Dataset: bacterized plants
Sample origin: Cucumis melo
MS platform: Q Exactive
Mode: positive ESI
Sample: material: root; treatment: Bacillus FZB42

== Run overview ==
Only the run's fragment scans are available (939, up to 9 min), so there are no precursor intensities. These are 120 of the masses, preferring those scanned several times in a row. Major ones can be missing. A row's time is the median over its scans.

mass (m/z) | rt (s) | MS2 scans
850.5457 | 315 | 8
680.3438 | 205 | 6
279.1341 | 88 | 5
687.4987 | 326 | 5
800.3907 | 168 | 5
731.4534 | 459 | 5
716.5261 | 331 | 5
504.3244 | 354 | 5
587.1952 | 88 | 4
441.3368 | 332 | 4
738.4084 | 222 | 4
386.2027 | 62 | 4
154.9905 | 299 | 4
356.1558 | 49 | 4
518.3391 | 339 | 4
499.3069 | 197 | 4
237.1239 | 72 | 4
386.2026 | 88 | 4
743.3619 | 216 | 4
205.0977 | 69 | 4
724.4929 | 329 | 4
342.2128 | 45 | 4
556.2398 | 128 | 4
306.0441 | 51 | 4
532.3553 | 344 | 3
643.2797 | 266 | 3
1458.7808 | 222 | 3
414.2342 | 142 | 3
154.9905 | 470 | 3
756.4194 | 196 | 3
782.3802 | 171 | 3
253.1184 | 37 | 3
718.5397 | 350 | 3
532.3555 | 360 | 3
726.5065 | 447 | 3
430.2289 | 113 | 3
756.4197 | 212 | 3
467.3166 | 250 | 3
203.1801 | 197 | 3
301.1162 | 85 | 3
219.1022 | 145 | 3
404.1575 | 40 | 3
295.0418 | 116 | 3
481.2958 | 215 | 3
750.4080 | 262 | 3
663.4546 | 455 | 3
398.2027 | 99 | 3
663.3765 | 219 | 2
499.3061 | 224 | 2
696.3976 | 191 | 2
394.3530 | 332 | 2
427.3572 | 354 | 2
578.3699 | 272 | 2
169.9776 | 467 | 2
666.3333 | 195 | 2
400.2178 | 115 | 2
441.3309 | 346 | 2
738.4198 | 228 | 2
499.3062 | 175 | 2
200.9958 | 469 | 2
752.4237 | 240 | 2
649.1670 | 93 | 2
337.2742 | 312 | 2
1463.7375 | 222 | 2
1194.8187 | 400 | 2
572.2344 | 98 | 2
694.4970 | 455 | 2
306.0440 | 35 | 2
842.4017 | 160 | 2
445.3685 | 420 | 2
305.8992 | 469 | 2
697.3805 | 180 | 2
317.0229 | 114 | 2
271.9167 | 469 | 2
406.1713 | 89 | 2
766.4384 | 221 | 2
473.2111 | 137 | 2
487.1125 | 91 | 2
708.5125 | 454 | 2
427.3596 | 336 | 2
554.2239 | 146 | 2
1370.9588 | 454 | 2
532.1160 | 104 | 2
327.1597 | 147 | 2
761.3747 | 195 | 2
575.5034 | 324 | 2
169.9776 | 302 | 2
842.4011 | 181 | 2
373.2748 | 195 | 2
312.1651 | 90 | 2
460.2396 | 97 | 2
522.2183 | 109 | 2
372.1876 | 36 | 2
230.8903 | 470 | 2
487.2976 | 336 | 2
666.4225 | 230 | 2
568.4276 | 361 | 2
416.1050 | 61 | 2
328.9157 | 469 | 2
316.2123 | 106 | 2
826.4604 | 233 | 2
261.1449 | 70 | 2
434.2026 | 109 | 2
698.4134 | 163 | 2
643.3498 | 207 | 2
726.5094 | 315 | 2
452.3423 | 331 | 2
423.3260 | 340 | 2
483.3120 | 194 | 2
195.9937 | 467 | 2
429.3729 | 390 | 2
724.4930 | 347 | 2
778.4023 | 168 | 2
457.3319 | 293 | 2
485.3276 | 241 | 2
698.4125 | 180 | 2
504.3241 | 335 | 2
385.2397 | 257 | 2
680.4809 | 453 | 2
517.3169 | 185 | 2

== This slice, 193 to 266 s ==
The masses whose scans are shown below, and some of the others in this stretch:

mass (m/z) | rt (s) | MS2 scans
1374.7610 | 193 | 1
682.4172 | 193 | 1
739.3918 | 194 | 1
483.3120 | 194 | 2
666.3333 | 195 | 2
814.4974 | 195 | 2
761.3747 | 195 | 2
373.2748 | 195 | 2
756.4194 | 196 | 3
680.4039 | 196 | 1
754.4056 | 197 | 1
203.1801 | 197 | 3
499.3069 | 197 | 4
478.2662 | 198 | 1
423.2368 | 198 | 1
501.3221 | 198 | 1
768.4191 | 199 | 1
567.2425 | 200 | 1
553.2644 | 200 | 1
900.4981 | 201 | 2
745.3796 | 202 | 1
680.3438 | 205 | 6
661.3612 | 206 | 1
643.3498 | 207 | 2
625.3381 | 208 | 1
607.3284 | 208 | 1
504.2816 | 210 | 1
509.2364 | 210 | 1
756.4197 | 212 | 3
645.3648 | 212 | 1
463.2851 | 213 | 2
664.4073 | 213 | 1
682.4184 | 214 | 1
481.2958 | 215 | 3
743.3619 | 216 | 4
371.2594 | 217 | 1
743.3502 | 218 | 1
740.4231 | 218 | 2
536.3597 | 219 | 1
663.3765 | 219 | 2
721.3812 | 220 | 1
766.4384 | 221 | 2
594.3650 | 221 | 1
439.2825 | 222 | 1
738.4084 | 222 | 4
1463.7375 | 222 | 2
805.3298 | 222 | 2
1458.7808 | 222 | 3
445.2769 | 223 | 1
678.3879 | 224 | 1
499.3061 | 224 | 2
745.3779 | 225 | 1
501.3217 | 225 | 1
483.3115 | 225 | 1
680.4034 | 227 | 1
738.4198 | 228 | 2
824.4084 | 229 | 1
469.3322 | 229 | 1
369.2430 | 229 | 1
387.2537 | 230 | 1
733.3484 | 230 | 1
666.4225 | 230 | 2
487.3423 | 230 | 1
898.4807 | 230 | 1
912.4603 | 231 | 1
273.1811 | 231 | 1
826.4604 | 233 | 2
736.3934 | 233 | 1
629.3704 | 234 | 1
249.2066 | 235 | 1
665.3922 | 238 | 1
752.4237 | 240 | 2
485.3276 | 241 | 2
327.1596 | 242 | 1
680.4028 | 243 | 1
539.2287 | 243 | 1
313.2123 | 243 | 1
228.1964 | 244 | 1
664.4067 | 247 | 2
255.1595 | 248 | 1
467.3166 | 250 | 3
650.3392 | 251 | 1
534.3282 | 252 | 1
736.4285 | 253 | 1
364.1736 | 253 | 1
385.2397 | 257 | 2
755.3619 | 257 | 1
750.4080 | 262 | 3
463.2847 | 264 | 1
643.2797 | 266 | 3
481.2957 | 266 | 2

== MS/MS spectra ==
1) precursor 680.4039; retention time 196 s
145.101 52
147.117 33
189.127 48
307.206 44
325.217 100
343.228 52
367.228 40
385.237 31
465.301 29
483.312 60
Ion C36H58NO11+, likely [M+NH4]+ of C36H54O11; structure open.
Fragment ions:
  145.101: C11H13+
  147.117: C11H15+
  189.127: C13H17O+
  307.206: C22H27O+
  325.217: C22H29O2+
  343.228: C22H31O3+
  367.228: C24H31O3+
  385.237: C24H33O4+
  483.312: C30H43O5+

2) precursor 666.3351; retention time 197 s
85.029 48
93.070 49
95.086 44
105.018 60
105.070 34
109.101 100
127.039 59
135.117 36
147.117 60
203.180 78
Ion C30H52NO15+, likely [M+NH4]+ of C30H48O15; structure open.
Fragment ions:
  85.029: C4H5O2+
  93.070: C7H9+
  95.086: C7H11+
  105.018: C3H5O4+
  105.070: C8H9+
  109.101: C8H13+
  127.039: C6H7O3+
  135.117: C10H15+
  147.117: C11H15+
  203.180: C15H23+

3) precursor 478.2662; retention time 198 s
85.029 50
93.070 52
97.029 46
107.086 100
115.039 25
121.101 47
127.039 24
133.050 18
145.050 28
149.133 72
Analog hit: a known compound | CC1(C)C2CC=C(COC3OC(COC4OCC(O)(CO)C4O)C(O)C(O)C3O)C1C2 | [M+NH4]+ | delta +14.0157 | +CH2. That gives C22H36O10 ([M+NH4]+). The scaffold is a hypothesis.
Fragment ions:
  85.029: C4H5O2+
  93.070: C7H9+
  97.029: C5H5O2+
  107.086: C8H11+
  115.039: C5H7O3+
  121.101: C9H13+
  127.039: C6H7O3+
  133.050: C5H9O4+
  145.050: C6H9O4+
  149.133: C11H17+

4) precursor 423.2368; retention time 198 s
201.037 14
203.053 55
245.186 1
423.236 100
Ion C21H36NaO7+, likely [M+Na]+ of C21H36O7; structure open.
Fragment ions:
  201.037: C6H10NaO6+
  203.053: C6H12NaO6+
  423.236: C21H36NaO7+ (precursor)

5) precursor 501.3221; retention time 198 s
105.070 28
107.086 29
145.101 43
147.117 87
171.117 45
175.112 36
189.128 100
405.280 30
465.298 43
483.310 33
Ion C30H45O6+, likely [M+H]+ of C30H44O6; structure open.
Fragment ions:
  105.070: C8H9+
  107.086: C8H11+
  145.101: C11H13+
  147.117: C11H15+
  171.117: C13H15+
  175.112: C12H15O+
  189.128: C13H17O+
  405.280: C28H37O2+
  465.298: C30H41O4+
  483.310: C30H43O5+

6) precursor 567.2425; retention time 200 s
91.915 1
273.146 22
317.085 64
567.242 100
Ion C26H40NaO12+, likely [M+Na]+ of C26H40O12; structure open.
Fragment ions:
  273.146: C15H22NaO3+
  317.085: C11H18NaO9+
  567.242: C26H40NaO12+ (precursor)
Candidates for C26H40O12 [M+Na]+, with the chance of each:
  11% Cc1cc2c(c(O)c1OC1OC(COC3OCC(O)C(O)C3O)C(O)C(O)C1O)C(C)CCC2C(C)CO
  89% none of these

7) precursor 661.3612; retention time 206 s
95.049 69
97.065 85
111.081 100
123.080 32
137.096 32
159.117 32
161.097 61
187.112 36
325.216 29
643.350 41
Level 3: related to the [M+H-H2O]+ ion of 3-Epi-Isocucurbitacin D, CC(C)(O)C=CC(=O)C(C)(O)C1C(O)CC2(C)C3CC=C4C(CC(=O)C(O)C4(C)C)C3(C)C(=O)CC12C, with +C6H10O5 (+162.0528 Da). That gives C36H53O11+. Probably a hexose added (glycoside); the site is not known. The formula is firmer than the structure.
Fragment ions:
  95.049: C6H7O+
  97.065: C6H9O+
  111.081: C7H11O+
  123.080: C8H11O+
  137.096: C9H13O+
  159.117: C12H15+
  161.097: C11H13O+
  187.112: C13H15O+
  325.216: C22H29O2+
  643.350: C36H51O10+

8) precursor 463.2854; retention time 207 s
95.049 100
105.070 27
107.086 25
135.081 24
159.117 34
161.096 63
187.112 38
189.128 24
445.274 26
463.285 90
Tentative composition C30H39O4+.
Fragment ions:
  95.049: C6H7O+
  105.070: C8H9+
  107.086: C8H11+
  135.081: C9H11O+
  159.117: C12H15+
  161.096: C11H13O+
  187.112: C13H15O+
  189.128: C13H17O+
  445.274: C30H37O3+
  463.285: C30H39O4+ (precursor)

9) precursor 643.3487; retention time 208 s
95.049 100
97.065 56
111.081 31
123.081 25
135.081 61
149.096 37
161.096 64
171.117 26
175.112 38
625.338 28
The ion is C36H51O10+. Class: Steroids and steroid derivatives.
Fragment ions:
  95.049: C6H7O+
  97.065: C6H9O+
  111.081: C7H11O+
  123.081: C8H11O+
  135.081: C9H11O+
  149.096: C10H13O+
  161.096: C11H13O+
  171.117: C13H15+
  175.112: C12H15O+
  625.338: C36H49O9+

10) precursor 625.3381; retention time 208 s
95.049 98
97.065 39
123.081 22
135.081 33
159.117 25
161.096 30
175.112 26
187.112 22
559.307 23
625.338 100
The ion is C36H49O9+.
Fragment ions:
  95.049: C6H7O+
  97.065: C6H9O+
  123.081: C8H11O+
  135.081: C9H11O+
  159.117: C12H15+
  161.096: C11H13O+
  175.112: C12H15O+
  187.112: C13H15O+
  559.307: C35H43O6+
  625.338: C36H49O9+ (precursor)

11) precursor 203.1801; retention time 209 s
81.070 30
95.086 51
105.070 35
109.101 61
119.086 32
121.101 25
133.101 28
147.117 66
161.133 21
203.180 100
The ion is C15H23+.
Fragment ions:
  81.070: C6H9+
  95.086: C7H11+
  105.070: C8H9+
  109.101: C8H13+
  119.086: C9H11+
  121.101: C9H13+
  133.101: C10H13+
  147.117: C11H15+
  161.133: C12H17+
  203.180: C15H23+ (precursor)

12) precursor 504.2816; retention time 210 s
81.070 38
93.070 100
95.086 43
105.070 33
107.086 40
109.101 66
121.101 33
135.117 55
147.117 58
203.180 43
Ion C24H42NO10+, likely [M+NH4]+ of C24H38O10; structure open.
Fragment ions:
  81.070: C6H9+
  93.070: C7H9+
  95.086: C7H11+
  105.070: C8H9+
  107.086: C8H11+
  109.101: C8H13+
  121.101: C9H13+
  135.117: C10H15+
  147.117: C11H15+
  203.180: C15H23+

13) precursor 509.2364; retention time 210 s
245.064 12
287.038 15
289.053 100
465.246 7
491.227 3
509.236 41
Elutes with scan 12, and together they fit one molecule, C24H38O10, as [M+NH4]+ there and [M+Na]+ here. The ion is then C24H38NaO10+.
Fragment ions:
  245.064: C8H14NaO7+
  287.038: C9H12NaO9+
  289.053: C9H14NaO9+
  465.246: C23H38NaO8+
  509.236: C24H38NaO10+ (precursor)

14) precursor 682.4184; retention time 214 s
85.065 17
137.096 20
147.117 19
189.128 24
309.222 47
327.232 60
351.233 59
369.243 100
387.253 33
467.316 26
Ion C36H60NO11+, likely [M+NH4]+ of C36H56O11; structure open.
Fragment ions:
  85.065: C5H9O+
  137.096: C9H13O+
  147.117: C11H15+
  189.128: C13H17O+
  309.222: C22H29O+
  327.232: C22H31O2+
  351.233: C24H31O2+
  369.243: C24H33O3+
  387.253: C24H35O4+

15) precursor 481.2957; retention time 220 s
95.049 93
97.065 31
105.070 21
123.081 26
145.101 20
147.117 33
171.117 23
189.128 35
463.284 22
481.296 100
The ion is C30H41O5+. Class: Steroids and steroid derivatives.
Fragment ions:
  95.049: C6H7O+
  97.065: C6H9O+
  105.070: C8H9+
  123.081: C8H11O+
  145.101: C11H13+
  147.117: C11H15+
  171.117: C13H15+
  189.128: C13H17O+
  463.284: C30H39O4+
  481.296: C30H41O5+ (precursor)

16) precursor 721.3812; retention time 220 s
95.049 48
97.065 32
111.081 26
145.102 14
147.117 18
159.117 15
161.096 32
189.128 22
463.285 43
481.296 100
Putatively Cucurbitacin B 2-O-beta-D-glucoside (C38H56O13, [M+H]+): CC(=O)OC(C)(C)C=CC(=O)C(C)(O)C1C(O)CC2(C)C3CC=C4C(CC(OC5OC(CO)C(O)C(O)C5O)C(=O)C4(C)C)C3(C)C(=O)CC12C Regioisomers cannot be ruled out by MS2.
Fragment ions:
  95.049: C6H7O+
  97.065: C6H9O+
  111.081: C7H11O+
  145.102: C11H13+
  147.117: C11H15+
  159.117: C12H15+
  161.096: C11H13O+
  189.128: C13H17O+
  463.285: C30H39O4+
  481.296: C30H41O5+

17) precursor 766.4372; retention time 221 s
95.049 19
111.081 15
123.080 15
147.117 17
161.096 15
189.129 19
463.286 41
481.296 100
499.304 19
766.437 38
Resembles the [M+NH4]+ spectrum of Cucurbitacin B 2-O-beta-D-glucoside (CC(=O)OC(C)(C)C=CC(=O)C(C)(O)C1C(O)CC2(C)C3CC=C4C(CC(OC5OC(CO)C(O)C(O)C5O)C(=O)C4(C)C)C3(C)C(=O)CC12C, m/z 738.4059); the precursor differs by +C2H4. That gives C40H60O13 ([M+NH4]+). The scaffold is a hypothesis.
Fragment ions:
  95.049: C6H7O+
  111.081: C7H11O+
  123.080: C8H11O+
  147.117: C11H15+
  161.096: C11H13O+
  189.129: C13H17O+
  481.296: C30H41O5+
  499.304: C30H43O6+
  766.437: C40H64NO13+ (precursor)

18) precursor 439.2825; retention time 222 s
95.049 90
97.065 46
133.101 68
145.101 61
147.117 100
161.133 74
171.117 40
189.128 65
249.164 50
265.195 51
The ion is C28H39O4+.
Fragment ions:
  95.049: C6H7O+
  97.065: C6H9O+
  133.101: C10H13+
  145.101: C11H13+
  147.117: C11H15+
  161.133: C12H17+
  171.117: C13H15+
  189.128: C13H17O+
  249.164: C19H21+
  265.195: C20H25+

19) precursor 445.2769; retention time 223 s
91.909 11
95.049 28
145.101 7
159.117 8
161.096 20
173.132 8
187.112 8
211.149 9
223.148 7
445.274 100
Tentative composition C30H37O3+. This scan alone may not settle the call.
Fragment ions:
  95.049: C6H7O+
  145.101: C11H13+
  159.117: C12H15+
  161.096: C11H13O+
  187.112: C13H15O+
  211.149: C16H19+
  223.148: C17H19+
  445.274: C30H37O3+ (precursor)

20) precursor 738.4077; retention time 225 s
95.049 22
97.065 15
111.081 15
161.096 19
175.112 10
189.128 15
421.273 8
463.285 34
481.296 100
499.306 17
Appears at about the same time as scan 16, and the two masses fit one molecule, C38H56O13, as [M+H]+ there and [M+NH4]+ here. [M+NH4]+ of C38H56O13. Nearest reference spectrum Cucurbitacin B 2-O-beta-D-glucoside, CC(=O)OC(C)(C)C=CC(=O)C(C)(O)C1C(O)CC2(C)C3CC=C4C(CC(OC5OC(CO)C(O)C(O)C5O)C(=O)C4(C)C)C3(C)C(=O)CC12C; the fit is partial, so an isomer is as likely.
Fragment ions:
  95.049: C6H7O+
  97.065: C6H9O+
  111.081: C7H11O+
  161.096: C11H13O+
  175.112: C12H15O+
  189.128: C13H17O+
  421.273: C28H37O3+
  481.296: C30H41O5+

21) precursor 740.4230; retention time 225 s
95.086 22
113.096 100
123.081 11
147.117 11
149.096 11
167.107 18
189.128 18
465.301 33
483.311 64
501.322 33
Ion C38H62NO13+, likely [M+NH4]+ of C38H58O13; structure open.
Fragment ions:
  95.086: C7H11+
  113.096: C7H13O+
  123.081: C8H11O+
  147.117: C11H15+
  149.096: C10H13O+
  167.107: C10H15O2+
  189.128: C13H17O+
  483.311: C30H43O5+
  501.322: C30H45O6+
Candidates for C38H58O13 [M+NH4]+, with the chance of each:
  26% Arvenin II, CC(=O)OC(C)(C)CCC(=O)C(C)(O)C1C(O)CC2(C)C3CC=C4C(CC(OC5OC(CO)C(O)C(O)C5O)C(=O)C4(C)C)C3(C)C(=O)CC12C
  74% none of these

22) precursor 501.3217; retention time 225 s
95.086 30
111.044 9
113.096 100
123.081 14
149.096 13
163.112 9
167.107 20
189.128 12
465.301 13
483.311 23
Level 3: related to the [M+H-H2O]+ ion of Cucurbitacin IIb, CC(C)(O)CCC(=O)C(C)(O)C1C(O)CC2(C)C3CC=C4C(CC(O)C(O)C4(C)C)C3(C)C(=O)CC12C, with -H2 (-2.0157 Da). Ion formula C30H45O6+. The formula is firmer than the structure.
Fragment ions:
  95.086: C7H11+
  111.044: C6H7O2+
  113.096: C7H13O+
  123.081: C8H11O+
  149.096: C10H13O+
  163.112: C11H15O+
  167.107: C10H15O2+
  189.128: C13H17O+
  465.301: C30H41O4+
  483.311: C30H43O5+

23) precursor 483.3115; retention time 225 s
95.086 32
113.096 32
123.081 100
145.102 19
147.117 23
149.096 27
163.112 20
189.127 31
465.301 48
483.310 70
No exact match. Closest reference: Cucurbitacin D, CC(C)(O)C=CC(=O)C(C)(O)C1C(O)CC2(C)C3CC=C4C(CC(O)C(=O)C4(C)C)C3(C)C(=O)CC12C ([M+H-2H2O]+ 481.2949), shifted by +2.0157 (+H2). Ion formula C30H43O5+. The formula is firmer than the structure.
Fragment ions:
  95.086: C7H11+
  113.096: C7H13O+
  123.081: C8H11O+
  145.102: C11H13+
  147.117: C11H15+
  149.096: C10H13O+
  163.112: C11H15O+
  189.127: C13H17O+
  465.301: C30H41O4+
  483.310: C30H43O5+ (precursor)

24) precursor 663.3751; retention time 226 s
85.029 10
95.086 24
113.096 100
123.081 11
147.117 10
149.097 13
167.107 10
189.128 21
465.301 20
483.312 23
The ion is C36H55O11+.
Fragment ions:
  85.029: C4H5O2+
  95.086: C7H11+
  113.096: C7H13O+
  123.081: C8H11O+
  147.117: C11H15+
  149.097: C10H13O+
  167.107: C10H15O2+
  189.128: C13H17O+
  465.301: C30H41O4+
  483.312: C30H43O5+

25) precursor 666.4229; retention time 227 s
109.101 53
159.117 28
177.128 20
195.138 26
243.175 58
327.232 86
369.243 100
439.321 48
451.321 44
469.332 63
Ion C36H60NO10+, likely [M+NH4]+ of C36H56O10; structure open.
Fragment ions:
  109.101: C8H13+
  159.117: C12H15+
  177.128: C12H17O+
  195.138: C12H19O2+
  243.175: C17H23O+
  327.232: C22H31O2+
  369.243: C24H33O3+
  439.321: C29H43O3+
  469.332: C30H45O4+

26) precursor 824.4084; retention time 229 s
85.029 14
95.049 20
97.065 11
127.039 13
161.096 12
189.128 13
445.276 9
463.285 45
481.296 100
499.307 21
Ion C41H62NO16+, likely [M+NH4]+ of C41H58O16; structure open.
Fragment ions:
  85.029: C4H5O2+
  95.049: C6H7O+
  97.065: C6H9O+
  127.039: C6H7O3+
  161.096: C11H13O+
  189.128: C13H17O+
  445.276: C30H37O3+
  463.285: C30H39O4+
  481.296: C30H41O5+
  499.307: C30H43O6+
Candidates for C41H58O16 [M+NH4]+, with the chance of each:
  21% CC(=O)OC(C)(C)C=CC(=O)C(C)(O)C1C(O)CC2(C)C3CC=C4C(CC(OC5OC(COC(=O)CC(=O)O)C(O)C(O)C5O)C(=O)C4(C)C)C3(C)C(=O)CC12C (in silico)
  79% none of these

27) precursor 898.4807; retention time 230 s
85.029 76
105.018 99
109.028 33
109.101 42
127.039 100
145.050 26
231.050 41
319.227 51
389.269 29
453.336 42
Ion C45H72NO17+, likely [M+NH4]+ of C45H68O17; structure open.
Fragment ions:
  85.029: C4H5O2+
  105.018: C3H5O4+
  109.028: C6H5O2+
  109.101: C8H13+
  127.039: C6H7O3+
  145.050: C6H9O4+
  231.050: C9H11O7+
  319.227: C20H31O3+
  389.269: C24H37O4+
  453.336: C30H45O3+

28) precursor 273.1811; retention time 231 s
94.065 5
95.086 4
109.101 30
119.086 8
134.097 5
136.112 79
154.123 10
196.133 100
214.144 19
Ion C13H25N2O4+, likely [M+NH4]+ of C13H21NO4; structure open.
Fragment ions:
  94.065: C6H8N+
  95.086: C7H11+
  109.101: C8H13+
  119.086: C9H11+
  134.097: C9H12N+
  136.112: C9H14N+
  154.123: C9H16NO+
  196.133: C11H18NO2+
  214.144: C11H20NO3+

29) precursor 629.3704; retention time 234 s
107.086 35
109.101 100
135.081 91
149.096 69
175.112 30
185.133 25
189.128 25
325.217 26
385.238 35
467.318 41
Tentative composition C36H53O9+.
Fragment ions:
  107.086: C8H11+
  109.101: C8H13+
  135.081: C9H11O+
  149.096: C10H13O+
  175.112: C12H15O+
  185.133: C14H17+
  189.128: C13H17O+
  325.217: C22H29O2+
  385.238: C24H33O4+
  467.318: C30H43O4+

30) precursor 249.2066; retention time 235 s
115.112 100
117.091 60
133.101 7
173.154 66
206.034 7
Ion C13H29O4+, likely [M+H]+ of C13H28O4; structure open.
Fragment ions:
  115.112: C7H15O+
  117.091: C6H13O2+
  133.101: C10H13+
  173.154: C10H21O2+
Candidates for C13H28O4 [M+H]+, with the chance of each:
  38% Tri(propylene glycol) butyl ether, CCCCOCC(C)OCC(C)OCC(C)O
  8% 1-[1-(2-butoxypropoxy)propan-2-yloxy]propan-2-ol, CCCCOC(C)COCC(C)OCC(C)O
  7% 2-[3-(2-butoxypropoxy)propoxy]propan-1-ol, CCCCOC(C)COCCCOC(C)CO
  3% 2-[2-(2-butoxypropoxy)propoxy]propan-1-ol, CCCCOC(C)COC(C)COC(C)CO
  44% none of these

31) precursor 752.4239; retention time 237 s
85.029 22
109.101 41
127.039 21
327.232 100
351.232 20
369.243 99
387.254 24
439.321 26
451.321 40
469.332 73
Ion C39H62NO13+, likely [M+NH4]+ of C39H58O13; structure open. This scan alone may not settle the call.
Fragment ions:
  85.029: C4H5O2+
  109.101: C8H13+
  127.039: C6H7O3+
  327.232: C22H31O2+
  351.232: C24H31O2+
  369.243: C24H33O3+
  387.254: C24H35O4+
  439.321: C29H43O3+
  451.321: C30H43O3+
  469.332: C30H45O4+

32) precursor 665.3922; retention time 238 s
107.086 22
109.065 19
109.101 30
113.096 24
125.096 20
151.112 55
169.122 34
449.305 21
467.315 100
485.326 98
Tentatively C=C(C)CCC(=O)C(C)(O)C1C(O)CC2(C)C3CC=C4C(CC(O)C(OC5OC(CO)C(O)C(O)C5O)C4(C)C)C3(C)C(=O)CC12C or a related isomer (C36H56O11, [M+H]+).
Fragment ions:
  107.086: C8H11+
  109.065: C7H9O+
  109.101: C8H13+
  113.096: C7H13O+
  125.096: C8H13O+
  151.112: C10H15O+
  169.122: C10H17O2+
  467.315: C30H43O4+
  485.326: C30H45O5+

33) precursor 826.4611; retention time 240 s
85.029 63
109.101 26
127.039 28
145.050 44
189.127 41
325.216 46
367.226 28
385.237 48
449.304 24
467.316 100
Ion C42H68NO15+, likely [M+NH4]+ of C42H64O15; structure open.
Fragment ions:
  85.029: C4H5O2+
  109.101: C8H13+
  127.039: C6H7O3+
  145.050: C6H9O4+
  189.127: C13H17O+
  325.216: C22H29O2+
  367.226: C24H31O3+
  385.237: C24H33O4+
  449.304: C30H41O3+
  467.316: C30H43O4+

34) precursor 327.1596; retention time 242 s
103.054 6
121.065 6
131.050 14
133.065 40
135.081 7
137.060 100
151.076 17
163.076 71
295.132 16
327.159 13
The ion is C20H23O4+.
Fragment ions:
  103.054: C8H7+
  121.065: C8H9O+
  131.050: C9H7O+
  133.065: C9H9O+
  135.081: C9H11O+
  137.060: C8H9O2+
  151.076: C9H11O2+
  163.076: C10H11O2+
  295.132: C19H19O3+
  327.159: C20H23O4+ (precursor)

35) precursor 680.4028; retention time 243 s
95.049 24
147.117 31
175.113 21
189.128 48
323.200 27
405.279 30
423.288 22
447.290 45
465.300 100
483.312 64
Ion C36H58NO11+, likely [M+NH4]+ of C36H54O11; structure open.
Fragment ions:
  95.049: C6H7O+
  147.117: C11H15+
  189.128: C13H17O+
  323.200: C22H27O2+
  483.312: C30H43O5+

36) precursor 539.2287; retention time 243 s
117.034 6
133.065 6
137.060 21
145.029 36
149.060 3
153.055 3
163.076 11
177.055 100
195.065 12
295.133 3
Likely Hanultarin, COc1cc(C=CC(=O)OCC(Cc2ccc(O)c(OC)c2)C(CO)Cc2ccc(O)c(OC)c2)ccc1O (C30H34O9, [M+H]+). Class: Dibenzylbutane lignans.
Fragment ions:
  117.034: C8H5O+
  133.065: C9H9O+
  137.060: C8H9O2+
  145.029: C9H5O2+
  163.076: C10H11O2+
  177.055: C10H9O3+ feruloyl acylium
  195.065: C10H11O4+
Candidates for C30H34O9 [M+H]+, with the chance of each:
  75% Hanultarin, COc1cc(C=CC(=O)OCC(Cc2ccc(O)c(OC)c2)C(CO)Cc2ccc(O)c(OC)c2)ccc1O
  25% none of these

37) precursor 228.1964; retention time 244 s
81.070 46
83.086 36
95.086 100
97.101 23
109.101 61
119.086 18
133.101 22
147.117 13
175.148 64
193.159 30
The ion is C13H26NO2+. Class: Fatty Acyls.
Fragment ions:
  81.070: C6H9+
  83.086: C6H11+
  95.086: C7H11+
  97.101: C7H13+
  109.101: C8H13+
  119.086: C9H11+
  133.101: C10H13+
  147.117: C11H15+
  175.148: C13H19+
  193.159: C13H21O+

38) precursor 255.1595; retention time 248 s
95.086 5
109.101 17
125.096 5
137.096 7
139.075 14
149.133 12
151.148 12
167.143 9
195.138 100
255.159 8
The ion is C14H23O4+.
Fragment ions:
  95.086: C7H11+
  109.101: C8H13+
  125.096: C8H13O+
  137.096: C9H13O+
  139.075: C8H11O2+
  149.133: C11H17+
  151.148: C11H19+
  167.143: C11H19O+
  195.138: C12H19O2+
  255.159: C14H23O4+ (precursor)

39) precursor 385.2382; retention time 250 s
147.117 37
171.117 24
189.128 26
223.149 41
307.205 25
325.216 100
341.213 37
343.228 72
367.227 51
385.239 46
The ion is C24H33O4+. Possibly formed in the source.
Fragment ions:
  147.117: C11H15+
  171.117: C13H15+
  189.128: C13H17O+
  223.149: C17H19+
  307.205: C22H27O+
  325.216: C22H29O2+
  341.213: C22H29O3+
  343.228: C22H31O3+
  367.227: C24H31O3+
  385.239: C24H33O4+ (precursor)

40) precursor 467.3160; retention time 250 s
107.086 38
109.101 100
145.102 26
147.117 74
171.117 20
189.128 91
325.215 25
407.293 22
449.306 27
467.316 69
The ion is C30H43O4+. Class: Steroids and steroid derivatives.
Fragment ions:
  107.086: C8H11+
  109.101: C8H13+
  145.102: C11H13+
  147.117: C11H15+
  171.117: C13H15+
  189.128: C13H17O+
  449.306: C30H41O3+
  467.316: C30H43O4+ (precursor)

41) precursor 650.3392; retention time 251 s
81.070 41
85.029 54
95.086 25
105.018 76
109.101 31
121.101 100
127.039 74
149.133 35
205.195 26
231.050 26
Ion C30H52NO14+, likely [M+NH4]+ of C30H48O14; structure open.
Fragment ions:
  81.070: C6H9+
  85.029: C4H5O2+
  95.086: C7H11+
  105.018: C3H5O4+
  109.101: C8H13+
  121.101: C9H13+
  127.039: C6H7O3+
  149.133: C11H17+
  205.195: C15H25+
  231.050: C9H11O7+

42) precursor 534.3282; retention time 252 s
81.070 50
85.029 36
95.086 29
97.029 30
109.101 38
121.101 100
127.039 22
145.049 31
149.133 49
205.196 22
Ion C26H48NO10+, likely [M+NH4]+ of C26H44O10; structure open.
Fragment ions:
  81.070: C6H9+
  85.029: C4H5O2+
  95.086: C7H11+
  97.029: C5H5O2+
  109.101: C8H13+
  121.101: C9H13+
  127.039: C6H7O3+
  145.049: C6H9O4+
  149.133: C11H17+
  205.196: C15H25+
Candidates for C26H44O10 [M+NH4]+, with the chance of each:
  8% CC1CCC(C(C)(C)OC2OC(COC3OCC(O)C(O)C3O)C(O)C(O)C2O)CC2=C1CCC2C
  4% C=CC(C)(CCC=C(C)CCC=C(C)C)OC1OC(COC2OCC(O)C(O)C2O)C(O)C(O)C1O (in silico)
  88% none of these

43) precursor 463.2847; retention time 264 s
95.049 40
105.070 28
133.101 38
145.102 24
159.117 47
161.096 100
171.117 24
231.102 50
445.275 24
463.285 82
The ion is C30H39O4+.
Fragment ions:
  95.049: C6H7O+
  105.070: C8H9+
  133.101: C10H13+
  145.102: C11H13+
  159.117: C12H15+
  161.096: C11H13O+
  171.117: C13H15+
  231.102: C14H15O3+
  445.275: C30H37O3+
  463.285: C30H39O4+ (precursor)

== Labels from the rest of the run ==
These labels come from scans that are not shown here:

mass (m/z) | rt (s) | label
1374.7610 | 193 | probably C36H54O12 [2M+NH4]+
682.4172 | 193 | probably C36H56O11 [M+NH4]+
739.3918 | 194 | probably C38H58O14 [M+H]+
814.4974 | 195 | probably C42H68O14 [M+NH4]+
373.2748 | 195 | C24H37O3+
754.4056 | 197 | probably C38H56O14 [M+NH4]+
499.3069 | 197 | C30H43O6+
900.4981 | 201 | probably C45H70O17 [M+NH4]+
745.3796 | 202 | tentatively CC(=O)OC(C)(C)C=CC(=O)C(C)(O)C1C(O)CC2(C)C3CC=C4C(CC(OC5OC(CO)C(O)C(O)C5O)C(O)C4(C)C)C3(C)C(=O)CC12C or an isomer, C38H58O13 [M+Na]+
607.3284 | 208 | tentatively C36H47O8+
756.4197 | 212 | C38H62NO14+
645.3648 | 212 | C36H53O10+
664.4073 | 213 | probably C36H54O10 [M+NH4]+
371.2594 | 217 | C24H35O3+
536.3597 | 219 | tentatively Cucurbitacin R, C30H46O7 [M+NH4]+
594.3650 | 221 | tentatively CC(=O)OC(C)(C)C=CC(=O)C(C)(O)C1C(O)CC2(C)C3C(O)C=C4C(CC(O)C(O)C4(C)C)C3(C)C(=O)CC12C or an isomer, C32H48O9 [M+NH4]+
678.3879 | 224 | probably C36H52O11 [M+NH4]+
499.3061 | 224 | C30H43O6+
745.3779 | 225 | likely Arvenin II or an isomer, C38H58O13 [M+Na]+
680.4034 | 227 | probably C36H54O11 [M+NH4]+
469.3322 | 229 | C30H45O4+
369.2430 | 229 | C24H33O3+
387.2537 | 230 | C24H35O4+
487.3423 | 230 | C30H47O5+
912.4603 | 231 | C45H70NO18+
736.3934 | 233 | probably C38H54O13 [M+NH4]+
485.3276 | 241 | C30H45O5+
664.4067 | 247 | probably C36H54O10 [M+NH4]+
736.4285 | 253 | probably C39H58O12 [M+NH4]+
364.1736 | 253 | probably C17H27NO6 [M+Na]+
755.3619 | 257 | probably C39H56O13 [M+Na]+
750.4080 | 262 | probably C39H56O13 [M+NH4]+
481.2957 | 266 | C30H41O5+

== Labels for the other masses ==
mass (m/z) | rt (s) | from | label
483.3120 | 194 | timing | probably [M+H-H2O]+ of the molecule that gives 501.3221 (C30H44O6)
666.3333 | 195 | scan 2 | probably C30H48O15 [M+NH4]+
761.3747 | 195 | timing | probably [M+Na]+ of the molecule that gives 739.3918 (C38H58O14)
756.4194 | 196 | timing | probably [M+NH4]+ of the molecule that gives 739.3918 (C38H58O14)
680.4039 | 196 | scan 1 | probably C36H54O11 [M+NH4]+
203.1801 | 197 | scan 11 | C15H23+
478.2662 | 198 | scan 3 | probably C22H36O10 [M+NH4]+
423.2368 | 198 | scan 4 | probably C21H36O7 [M+Na]+
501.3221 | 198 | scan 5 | probably C30H44O6 [M+H]+
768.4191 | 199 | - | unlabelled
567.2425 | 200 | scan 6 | probably C26H40O12 [M+Na]+
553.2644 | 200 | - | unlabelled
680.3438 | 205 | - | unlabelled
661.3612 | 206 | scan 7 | C36H53O11+
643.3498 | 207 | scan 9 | C36H51O10+
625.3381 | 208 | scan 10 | C36H49O9+
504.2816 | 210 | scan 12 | probably C24H38O10 [M+NH4]+
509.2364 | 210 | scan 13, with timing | probably [M+Na]+ of the molecule that gives 504.2816 (C24H38O10)
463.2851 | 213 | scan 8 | tentatively C30H39O4+
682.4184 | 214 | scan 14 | probably C36H56O11 [M+NH4]+
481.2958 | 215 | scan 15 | C30H41O5+
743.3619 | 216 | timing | probably [M+Na]+ of the molecule that gives 721.3812 (putatively Cucurbitacin B 2-O-beta-D-glucoside or an isomer)
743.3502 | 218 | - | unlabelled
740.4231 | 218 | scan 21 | probably C38H58O13 [M+NH4]+
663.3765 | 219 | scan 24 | C36H55O11+
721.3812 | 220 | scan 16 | putatively Cucurbitacin B 2-O-beta-D-glucoside or an isomer, C38H56O13 [M+H]+
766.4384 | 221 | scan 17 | probably C40H60O13 [M+NH4]+
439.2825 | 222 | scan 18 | C28H39O4+
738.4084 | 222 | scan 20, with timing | probably [M+NH4]+ of the molecule that gives 721.3812 (putatively Cucurbitacin B 2-O-beta-D-glucoside or an isomer)
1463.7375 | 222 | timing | probably [2M+Na]+ of the molecule that gives 721.3812 (putatively Cucurbitacin B 2-O-beta-D-glucoside or an isomer)
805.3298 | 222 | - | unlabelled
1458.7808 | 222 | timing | probably [2M+NH4]+ of the molecule that gives 721.3812 (putatively Cucurbitacin B 2-O-beta-D-glucoside or an isomer)
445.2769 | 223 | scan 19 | tentatively C30H37O3+
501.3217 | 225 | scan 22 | C30H45O6+
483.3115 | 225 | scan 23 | C30H43O5+
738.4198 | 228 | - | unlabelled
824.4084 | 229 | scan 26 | probably C41H58O16 [M+NH4]+
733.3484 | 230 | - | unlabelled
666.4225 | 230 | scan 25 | probably C36H56O10 [M+NH4]+
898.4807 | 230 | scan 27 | probably C45H68O17 [M+NH4]+
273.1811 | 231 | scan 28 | probably C13H21NO4 [M+NH4]+
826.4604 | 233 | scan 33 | probably C42H64O15 [M+NH4]+
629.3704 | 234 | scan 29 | tentatively C36H53O9+
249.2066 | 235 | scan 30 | probably C13H28O4 [M+H]+
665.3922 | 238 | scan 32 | tentatively C=C(C)CCC(=O)C(C)(O)C1C(O)CC2(C)C3CC=C4C(CC(O)C(OC5OC(CO)C(O)C(O)C5O)C4(C)C)C3(C)C(=O)CC12C or an isomer, C36H56O11 [M+H]+
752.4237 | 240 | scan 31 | probably C39H58O13 [M+NH4]+
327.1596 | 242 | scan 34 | C20H23O4+
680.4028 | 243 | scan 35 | probably C36H54O11 [M+NH4]+
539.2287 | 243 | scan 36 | likely Hanultarin, C30H34O9 [M+H]+
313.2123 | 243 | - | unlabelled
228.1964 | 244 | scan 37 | C13H26NO2+
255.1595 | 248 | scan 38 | C14H23O4+
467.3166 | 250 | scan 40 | C30H43O4+
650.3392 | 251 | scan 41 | probably C30H48O14 [M+NH4]+
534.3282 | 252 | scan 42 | probably C26H44O10 [M+NH4]+
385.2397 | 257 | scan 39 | C24H33O4+
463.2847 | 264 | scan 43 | C30H39O4+
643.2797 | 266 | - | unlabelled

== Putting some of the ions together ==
- At 194 s, 3 masses probably come from one molecule, C38H58O14: 739.3918 [M+H]+, 761.3747 [M+Na]+ and 756.4194 [M+NH4]+.
- At 198 s, 2 masses probably come from one molecule, C30H44O6: 501.3221 [M+H]+ and 483.3120 [M+H-H2O]+.
- At 210 s, 2 masses probably come from one molecule, C24H38O10: 504.2816 [M+NH4]+ and 509.2364 [M+Na]+.
- At 220 s, 5 masses probably come from one molecule, putatively Cucurbitacin B 2-O-beta-D-glucoside or an isomer (C38H56O13): 721.3812 [M+H]+, 743.3619 [M+Na]+, 738.4084 [M+NH4]+, 1463.7375 [2M+Na]+ and 1458.7808 [2M+NH4]+.